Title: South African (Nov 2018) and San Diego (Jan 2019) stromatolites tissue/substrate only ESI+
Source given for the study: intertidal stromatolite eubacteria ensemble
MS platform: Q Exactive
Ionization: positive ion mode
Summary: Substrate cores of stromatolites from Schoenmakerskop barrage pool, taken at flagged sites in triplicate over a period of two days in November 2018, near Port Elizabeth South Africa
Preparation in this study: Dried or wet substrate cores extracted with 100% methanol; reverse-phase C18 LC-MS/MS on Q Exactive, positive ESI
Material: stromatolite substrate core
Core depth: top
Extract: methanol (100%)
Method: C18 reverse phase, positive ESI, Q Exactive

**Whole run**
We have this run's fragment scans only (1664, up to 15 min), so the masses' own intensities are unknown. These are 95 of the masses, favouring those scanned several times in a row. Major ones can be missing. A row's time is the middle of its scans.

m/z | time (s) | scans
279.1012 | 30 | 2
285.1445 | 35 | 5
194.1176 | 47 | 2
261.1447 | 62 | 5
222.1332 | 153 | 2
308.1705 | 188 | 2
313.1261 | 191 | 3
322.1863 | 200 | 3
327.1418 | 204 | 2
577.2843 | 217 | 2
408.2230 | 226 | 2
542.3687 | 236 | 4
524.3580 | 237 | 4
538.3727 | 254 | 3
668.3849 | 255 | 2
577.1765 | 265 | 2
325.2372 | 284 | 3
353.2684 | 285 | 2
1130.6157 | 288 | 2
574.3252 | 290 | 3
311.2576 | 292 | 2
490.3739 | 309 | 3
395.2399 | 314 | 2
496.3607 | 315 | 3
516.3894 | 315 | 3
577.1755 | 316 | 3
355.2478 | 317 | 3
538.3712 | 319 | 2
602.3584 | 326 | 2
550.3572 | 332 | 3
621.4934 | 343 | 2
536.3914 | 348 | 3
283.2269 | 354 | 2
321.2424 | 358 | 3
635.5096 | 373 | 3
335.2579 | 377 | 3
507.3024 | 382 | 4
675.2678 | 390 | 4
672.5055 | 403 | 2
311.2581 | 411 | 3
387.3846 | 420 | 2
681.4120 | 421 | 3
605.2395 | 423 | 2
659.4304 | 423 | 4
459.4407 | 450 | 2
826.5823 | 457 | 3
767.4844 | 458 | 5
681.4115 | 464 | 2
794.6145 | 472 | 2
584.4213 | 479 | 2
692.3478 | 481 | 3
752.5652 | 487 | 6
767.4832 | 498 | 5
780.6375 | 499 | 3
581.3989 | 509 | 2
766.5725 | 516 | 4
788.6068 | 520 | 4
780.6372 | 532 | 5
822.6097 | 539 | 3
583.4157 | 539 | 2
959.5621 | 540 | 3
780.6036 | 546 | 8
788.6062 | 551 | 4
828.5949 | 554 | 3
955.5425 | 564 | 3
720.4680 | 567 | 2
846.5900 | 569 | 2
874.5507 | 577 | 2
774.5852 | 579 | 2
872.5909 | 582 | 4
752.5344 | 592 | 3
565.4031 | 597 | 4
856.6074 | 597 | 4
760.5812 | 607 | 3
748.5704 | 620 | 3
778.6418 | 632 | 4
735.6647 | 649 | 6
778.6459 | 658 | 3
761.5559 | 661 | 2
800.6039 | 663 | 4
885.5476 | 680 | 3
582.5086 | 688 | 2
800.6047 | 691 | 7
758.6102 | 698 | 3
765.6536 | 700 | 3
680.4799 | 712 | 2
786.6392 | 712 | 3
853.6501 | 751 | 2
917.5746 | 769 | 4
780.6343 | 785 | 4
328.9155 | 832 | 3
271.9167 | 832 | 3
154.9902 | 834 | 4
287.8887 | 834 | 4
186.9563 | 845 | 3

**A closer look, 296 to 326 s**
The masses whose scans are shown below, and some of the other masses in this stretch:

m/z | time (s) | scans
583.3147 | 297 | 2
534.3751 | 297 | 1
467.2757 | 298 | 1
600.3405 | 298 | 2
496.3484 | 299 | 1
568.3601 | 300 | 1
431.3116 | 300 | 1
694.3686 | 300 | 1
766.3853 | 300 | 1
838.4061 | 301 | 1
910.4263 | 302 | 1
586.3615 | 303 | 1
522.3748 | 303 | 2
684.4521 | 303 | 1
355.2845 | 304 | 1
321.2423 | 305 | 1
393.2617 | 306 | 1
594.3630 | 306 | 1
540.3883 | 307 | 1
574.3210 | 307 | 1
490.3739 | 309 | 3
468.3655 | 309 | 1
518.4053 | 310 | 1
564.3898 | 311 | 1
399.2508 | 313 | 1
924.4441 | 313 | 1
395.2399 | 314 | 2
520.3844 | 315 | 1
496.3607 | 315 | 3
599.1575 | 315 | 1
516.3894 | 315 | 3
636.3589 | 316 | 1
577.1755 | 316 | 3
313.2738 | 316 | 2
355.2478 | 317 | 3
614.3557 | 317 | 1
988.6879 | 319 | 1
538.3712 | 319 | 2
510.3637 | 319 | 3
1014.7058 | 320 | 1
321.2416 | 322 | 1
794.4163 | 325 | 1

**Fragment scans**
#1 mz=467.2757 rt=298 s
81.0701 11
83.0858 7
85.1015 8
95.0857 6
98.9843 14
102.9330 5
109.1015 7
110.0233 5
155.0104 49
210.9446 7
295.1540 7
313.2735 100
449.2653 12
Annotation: Best ion formula, uncertain: C22H44O8P+. (p = 0.81). Class: Glycerophospholipids.
Assigned peaks: 449.2653 C22H42O7P+ (loss of H2O); 313.2735 C19H37O3+; 155.0104 C3H8O5P+; 109.1015 C8H13+; 98.9843 H4O4P+; 95.0857 C7H11+; 85.1015 C6H13+; 83.0858 C6H11+; 81.0701 C6H9+

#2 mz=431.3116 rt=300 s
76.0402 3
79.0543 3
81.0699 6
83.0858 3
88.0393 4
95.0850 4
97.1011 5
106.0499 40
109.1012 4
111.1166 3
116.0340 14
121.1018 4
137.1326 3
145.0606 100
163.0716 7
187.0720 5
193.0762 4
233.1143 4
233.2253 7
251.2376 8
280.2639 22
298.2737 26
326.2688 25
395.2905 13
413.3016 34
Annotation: C22H43N2O6+; most likely C22H42N2O6 as [M+H]+. No structure assigned. (p = 0.99). Class: Carboxylic acids and derivatives.
Assigned peaks: 413.3016 C22H41N2O5+ (loss of H2O); 395.2905 C22H39N2O4+ (loss of 2 H2O); 326.2688 C19H36NO3+; 298.2737 C18H36NO2+; 280.2639 C18H34NO+; 251.2376 C17H31O+; 233.2253 C17H29+; 187.0720 C7H11N2O4+; 163.0716 C5H11N2O4+; 145.0606 C5H9N2O3+; 121.1018 C9H13+; 116.0340 C4H6NO3+; 106.0499 C3H8NO3+; 97.1011 C7H13+; 95.0850 C7H11+; 81.0699 C6H9+

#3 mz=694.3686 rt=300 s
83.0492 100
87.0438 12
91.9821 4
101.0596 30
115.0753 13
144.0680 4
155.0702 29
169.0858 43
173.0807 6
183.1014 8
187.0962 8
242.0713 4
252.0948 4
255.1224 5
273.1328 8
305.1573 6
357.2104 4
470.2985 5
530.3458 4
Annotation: C32H56NO15+; most likely C32H52O15 as [M+NH4]+. No structure assigned. (p = 0.97). Class: Carboxylic acids and derivatives.
Assigned peaks: 530.3458 C31H48NO6+; 357.2104 C15H33O9+; 273.1328 C13H21O6+; 255.1224 C13H19O5+; 187.0962 C9H15O4+; 183.1014 C10H15O3+; 173.0807 C8H13O4+; 169.0858 C9H13O3+; 155.0702 C8H11O3+; 115.0753 C6H11O2+; 101.0596 C5H9O2+; 87.0438 C4H7O2+; 83.0492 C5H7O+

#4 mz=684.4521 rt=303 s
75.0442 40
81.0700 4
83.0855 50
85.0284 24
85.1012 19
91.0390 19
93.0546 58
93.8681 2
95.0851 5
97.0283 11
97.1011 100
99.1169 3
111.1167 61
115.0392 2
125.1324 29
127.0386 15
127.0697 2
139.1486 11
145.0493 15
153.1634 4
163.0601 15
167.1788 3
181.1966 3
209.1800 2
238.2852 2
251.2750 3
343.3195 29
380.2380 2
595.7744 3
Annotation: Low-mass fragments fit 163.0601 C6H11O5+, 139.1486 C10H19+, 125.1324 C9H17+, 111.1167 C8H15+, 97.1011 C7H13+, 97.0283 C5H5O2+, 95.0851 C7H11+, 93.0546 C3H9O3+, 91.0390 C3H7O3+, 85.1012 C6H13+, 85.0284 C4H5O2+, 83.0855 C6H11+, 75.0442 C3H7O2+. Candidate ion formulas, none certain: C33H66NO13+, score 0.46.

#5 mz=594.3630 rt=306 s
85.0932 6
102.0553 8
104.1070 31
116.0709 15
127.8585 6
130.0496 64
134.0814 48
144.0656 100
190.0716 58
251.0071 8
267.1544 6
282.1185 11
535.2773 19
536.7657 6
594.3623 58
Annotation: Candidate ion formulas, none certain: C32H52NO9+, score 0.74. If C32H52NO9+: fragment formulas: 282.1185 C10H20NO8+, 190.0716 C7H12NO5+.

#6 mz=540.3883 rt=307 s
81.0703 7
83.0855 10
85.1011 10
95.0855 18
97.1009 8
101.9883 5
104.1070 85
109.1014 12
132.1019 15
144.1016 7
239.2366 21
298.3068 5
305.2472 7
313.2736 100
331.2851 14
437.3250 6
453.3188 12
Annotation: Candidate ion formulas, none certain: C30H54NO7+, score 0.54. Top candidate: [M+H]+ of C30H53NO7. If C30H54NO7+: peaks explained: 437.3250 C26H45O5+, 331.2851 C19H39O4+, 313.2736 C19H37O3+, 305.2472 C20H33O2+, 239.2366 C16H31O+, 144.1016 C7H14NO2+, 132.1019 C6H14NO2+, 109.1014 C8H13+, 104.1070 C5H14NO+, 97.1009 C7H13+, 95.0855 C7H11+, 85.1011 C6H13+, 83.0855 C6H11+, 81.0703 C6H9+.

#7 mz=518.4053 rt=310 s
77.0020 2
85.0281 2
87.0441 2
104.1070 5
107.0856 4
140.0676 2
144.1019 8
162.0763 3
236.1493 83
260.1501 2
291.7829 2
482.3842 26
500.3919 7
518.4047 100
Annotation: Formula C28H55NO7 ([M+H]+), rings plus double bonds: 2. No structure assigned.
Assigned peaks: 518.4047 precursor; 482.3842 C28H52NO5+ (loss of 2 H2O); 236.1493 C10H22NO5+; 144.1019 C7H14NO2+; 107.0856 C8H11+; 104.1070 C5H14NO+

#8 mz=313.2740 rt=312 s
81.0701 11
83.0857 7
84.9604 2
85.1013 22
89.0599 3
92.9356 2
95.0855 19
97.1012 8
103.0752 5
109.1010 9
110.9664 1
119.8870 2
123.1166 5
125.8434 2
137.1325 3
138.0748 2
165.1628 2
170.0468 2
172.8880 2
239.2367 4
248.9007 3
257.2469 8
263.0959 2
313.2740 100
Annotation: Likely the lipid MG 16:0 (C19H38O4, [M+H-H2O]+). (p = 0.85).
Assigned peaks: 313.2740 precursor; 257.2469 C16H33O2+ (loss of C3H4O); 239.2367 C16H31O+ (loss of C3H6O2); 165.1628 C12H21+; 137.1325 C10H17+; 123.1166 C9H15+; 109.1010 C8H13+; 103.0752 C5H11O2+; 97.1012 C7H13+; 95.0855 C7H11+; 85.1013 C6H13+; 83.0857 C6H11+; 81.0701 C6H9+

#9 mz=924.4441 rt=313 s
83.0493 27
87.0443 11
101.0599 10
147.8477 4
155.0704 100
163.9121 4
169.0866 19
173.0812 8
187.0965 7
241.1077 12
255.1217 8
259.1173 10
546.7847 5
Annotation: Best ion formula, uncertain: C42H70NO21+. (p = 0.68).
Assigned peaks: 259.1173 C12H19O6+; 255.1217 C13H19O5+; 241.1077 C12H17O5+; 187.0965 C9H15O4+; 173.0812 C8H13O4+; 169.0866 C9H13O3+; 155.0704 C8H11O3+; 101.0599 C5H9O2+; 87.0443 C4H7O2+; 83.0493 C5H7O+

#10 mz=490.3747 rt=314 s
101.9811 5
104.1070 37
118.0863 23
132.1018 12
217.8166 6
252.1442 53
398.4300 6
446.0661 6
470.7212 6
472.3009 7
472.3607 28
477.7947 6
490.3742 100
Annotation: Best ion formula, uncertain: C26H52NO7+. A better scan would help confirm this. (p = 0.86).
Assigned peaks: 490.3742 precursor; 252.1442 C10H22NO6+; 132.1018 C6H14NO2+; 118.0863 C5H12NO2+; 104.1070 C5H14NO+

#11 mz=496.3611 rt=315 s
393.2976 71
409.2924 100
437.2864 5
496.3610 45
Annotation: Best ion formula, uncertain: C26H51NNaO6+. A better scan would help confirm this. (p = 0.73).
Assigned peaks: 496.3610 precursor; 437.2864 C23H42NaO6+ (loss of C3H9N); 409.2924 C22H42NaO5+ (loss of C4H9NO); 393.2976 C22H42NaO4+

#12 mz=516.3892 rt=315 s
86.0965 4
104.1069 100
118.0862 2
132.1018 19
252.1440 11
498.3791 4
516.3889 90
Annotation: Tentatively LDGCC 18:1, CCCCCCCCC=CCCCCCCCC(=O)OCC(O)COC(OCC[N+](C)(C)C)C(=O)[O-] or a related isomer (C28H53NO7, [M+H]+). (p = 0.63).
Assigned peaks: 516.3889 precursor; 498.3791 C28H52NO6+ (loss of H2O); 252.1440 C10H22NO6+; 132.1018 C6H14NO2+; 104.1069 C5H14NO+; 86.0965 C5H12N+

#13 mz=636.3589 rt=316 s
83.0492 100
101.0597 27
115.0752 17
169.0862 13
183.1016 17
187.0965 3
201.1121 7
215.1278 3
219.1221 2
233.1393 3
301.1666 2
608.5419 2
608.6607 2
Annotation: C30H54NO13+; most likely C30H50O13 as [M+NH4]+. No structure assigned. (p = 0.82).
Assigned peaks: 201.1121 C10H17O4+; 183.1016 C10H15O3+; 169.0862 C9H13O3+; 115.0752 C6H11O2+; 101.0597 C5H9O2+; 83.0492 C5H7O+

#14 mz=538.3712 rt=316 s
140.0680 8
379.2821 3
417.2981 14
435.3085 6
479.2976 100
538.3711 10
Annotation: Comes out with scan 12, and the two masses fit one molecule, C28H53NO7, as [M+H]+ there and [M+Na]+ here. So this ion is probably C28H53NNaO7+.
Assigned peaks: 538.3711 precursor; 479.2976 C25H44NaO7+ (loss of C3H9N); 435.3085 C24H44NaO5+; 140.0680 C5H11NNaO2+

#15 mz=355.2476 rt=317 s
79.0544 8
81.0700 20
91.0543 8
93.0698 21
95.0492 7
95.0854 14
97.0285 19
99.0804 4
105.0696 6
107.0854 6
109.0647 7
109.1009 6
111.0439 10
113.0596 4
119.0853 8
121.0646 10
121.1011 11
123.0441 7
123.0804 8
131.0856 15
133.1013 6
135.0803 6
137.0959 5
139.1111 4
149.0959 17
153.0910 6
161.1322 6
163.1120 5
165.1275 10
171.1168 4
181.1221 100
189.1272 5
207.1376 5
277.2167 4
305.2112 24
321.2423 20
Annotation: C20H35O5+; most likely C20H34O5 as [M+H]+. No structure assigned. (p = 0.80).
Assigned peaks: 305.2112 C19H29O3+; 207.1376 C13H19O2+; 189.1272 C13H17O+; 181.1221 C11H17O2+; 165.1275 C11H17O+; 163.1120 C11H15O+; 161.1322 C12H17+; 153.0910 C9H13O2+; 149.0959 C10H13O+; 139.1111 C9H15O+; 137.0959 C9H13O+; 135.0803 C9H11O+; 133.1013 C10H13+; 131.0856 C10H11+; 123.0804 C8H11O+; 123.0441 C7H7O2+; 121.1011 C9H13+; 121.0646 C8H9O+; 119.0853 C9H11+; 113.0596 C6H9O2+; 111.0439 C6H7O2+; 109.1009 C8H13+; 109.0647 C7H9O+; 107.0854 C8H11+; 105.0696 C8H9+; 97.0285 C5H5O2+; 95.0854 C7H11+; 95.0492 C6H7O+; 93.0698 C7H9+; 91.0543 C7H7+; 81.0700 C6H9+; 79.0544 C6H7+

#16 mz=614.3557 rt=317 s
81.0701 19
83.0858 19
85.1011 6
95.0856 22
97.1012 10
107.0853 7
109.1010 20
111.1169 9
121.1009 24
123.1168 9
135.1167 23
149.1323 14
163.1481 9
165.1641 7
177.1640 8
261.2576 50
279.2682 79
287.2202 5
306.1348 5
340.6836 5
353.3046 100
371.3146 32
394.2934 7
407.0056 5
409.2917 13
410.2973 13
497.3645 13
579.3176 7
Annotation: Low-mass fragments fit 165.1641 C12H21+, 163.1481 C12H19+, 149.1323 C11H17+, 135.1167 C10H15+, 123.1168 C9H15+, 121.1009 C9H13+, 111.1169 C8H15+, 109.1010 C8H13+, 107.0853 C8H11+, 97.1012 C7H13+, 95.0856 C7H11+, 85.1011 C6H13+, 83.0858 C6H11+, 81.0701 C6H9+.

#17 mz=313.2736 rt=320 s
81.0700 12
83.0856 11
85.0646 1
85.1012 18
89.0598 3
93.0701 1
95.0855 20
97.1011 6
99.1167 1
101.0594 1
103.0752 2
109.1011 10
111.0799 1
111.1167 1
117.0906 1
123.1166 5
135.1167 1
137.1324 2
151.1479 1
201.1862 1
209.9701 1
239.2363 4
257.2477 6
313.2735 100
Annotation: Ion formula C19H37O3+; adduct and structure open. (p = 1.00). Class: Glycerolipids.
Assigned peaks: 313.2735 precursor; 257.2477 C16H33O2+ (loss of C3H4O); 239.2363 C16H31O+ (loss of C3H6O2); 137.1324 C10H17+; 135.1167 C10H15+; 123.1166 C9H15+; 111.1167 C8H15+; 109.1011 C8H13+; 103.0752 C5H11O2+; 97.1011 C7H13+; 95.0855 C7H11+; 93.0701 C7H9+; 85.1012 C6H13+; 83.0856 C6H11+; 81.0700 C6H9+

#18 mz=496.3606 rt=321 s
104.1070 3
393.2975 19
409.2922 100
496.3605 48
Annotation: Best ion formula, uncertain: C26H51NNaO6+. A better scan would help confirm this. (p = 0.71).
Assigned peaks: 496.3605 precursor; 409.2922 C22H42NaO5+ (loss of C4H9NO); 393.2975 C22H42NaO4+

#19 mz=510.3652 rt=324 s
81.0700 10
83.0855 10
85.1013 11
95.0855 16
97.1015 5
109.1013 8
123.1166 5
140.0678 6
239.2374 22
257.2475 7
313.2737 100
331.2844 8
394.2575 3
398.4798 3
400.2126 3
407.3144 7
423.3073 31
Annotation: Best ion formula, uncertain: C25H52NO9+. A better scan would help confirm this. (p = 0.51).
Assigned peaks: 331.2844 C19H39O4+; 313.2737 C19H37O3+; 257.2475 C16H33O2+; 239.2374 C16H31O+; 123.1166 C9H15+; 109.1013 C8H13+; 97.1015 C7H13+; 95.0855 C7H11+; 85.1013 C6H13+; 83.0855 C6H11+; 81.0700 C6H9+

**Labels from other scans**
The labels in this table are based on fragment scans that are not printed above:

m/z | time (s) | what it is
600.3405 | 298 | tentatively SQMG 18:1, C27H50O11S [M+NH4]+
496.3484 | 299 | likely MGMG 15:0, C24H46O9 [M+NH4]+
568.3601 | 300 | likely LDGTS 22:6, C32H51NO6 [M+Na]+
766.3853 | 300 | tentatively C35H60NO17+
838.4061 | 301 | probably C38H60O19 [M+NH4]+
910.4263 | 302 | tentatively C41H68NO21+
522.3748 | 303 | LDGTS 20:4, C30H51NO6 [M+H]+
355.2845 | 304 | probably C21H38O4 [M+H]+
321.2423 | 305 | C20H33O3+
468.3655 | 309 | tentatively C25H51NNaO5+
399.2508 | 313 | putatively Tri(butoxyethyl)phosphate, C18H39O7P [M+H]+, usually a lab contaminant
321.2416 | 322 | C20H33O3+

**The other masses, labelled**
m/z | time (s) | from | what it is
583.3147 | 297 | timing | probably [M+H]+ of the molecule that gives 600.3405 (tentatively SQMG 18:1)
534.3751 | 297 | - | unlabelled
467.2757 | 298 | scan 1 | tentatively C22H44O8P+
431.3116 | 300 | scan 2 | probably C22H42N2O6 [M+H]+
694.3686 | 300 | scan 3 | probably C32H52O15 [M+NH4]+
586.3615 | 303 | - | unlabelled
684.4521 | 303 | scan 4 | unlabelled
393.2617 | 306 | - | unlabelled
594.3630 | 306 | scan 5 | unlabelled
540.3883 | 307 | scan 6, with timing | probably [M+Na]+ of the molecule that gives 518.4053 (C28H55NO7)
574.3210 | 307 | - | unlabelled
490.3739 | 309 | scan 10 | tentatively C26H52NO7+
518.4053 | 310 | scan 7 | probably C28H55NO7 [M+H]+
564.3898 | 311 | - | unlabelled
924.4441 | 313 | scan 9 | tentatively C42H70NO21+
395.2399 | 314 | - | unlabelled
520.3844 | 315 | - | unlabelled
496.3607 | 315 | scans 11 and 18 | tentatively C26H51NNaO6+
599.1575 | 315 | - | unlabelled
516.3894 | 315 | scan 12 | tentatively LDGCC 18:1 or an isomer, C28H53NO7 [M+H]+
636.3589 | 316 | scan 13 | probably C30H50O13 [M+NH4]+
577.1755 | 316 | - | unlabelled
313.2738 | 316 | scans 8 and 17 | likely MG 16:0, C19H38O4 [M+H-H2O]+
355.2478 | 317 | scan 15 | probably C20H34O5 [M+H]+
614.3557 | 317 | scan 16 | unlabelled
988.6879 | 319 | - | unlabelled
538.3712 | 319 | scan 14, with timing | probably [M+Na]+ of the molecule that gives 516.3894 (tentatively LDGCC 18:1 or an isomer)
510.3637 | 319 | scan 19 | tentatively C25H52NO9+
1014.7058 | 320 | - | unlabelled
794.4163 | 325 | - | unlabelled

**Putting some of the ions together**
- At 298 s, 2 masses probably come from one molecule, tentatively SQMG 18:1 (C27H50O11S): 600.3405 [M+NH4]+ and 583.3147 [M+H]+.
- At 310 s, 2 masses probably come from one molecule, C28H55NO7: 518.4053 [M+H]+ and 540.3883 [M+Na]+.
- At 315 s, 2 masses probably come from one molecule, tentatively LDGCC 18:1 or an isomer (C28H53NO7): 516.3894 [M+H]+ and 538.3712 [M+Na]+.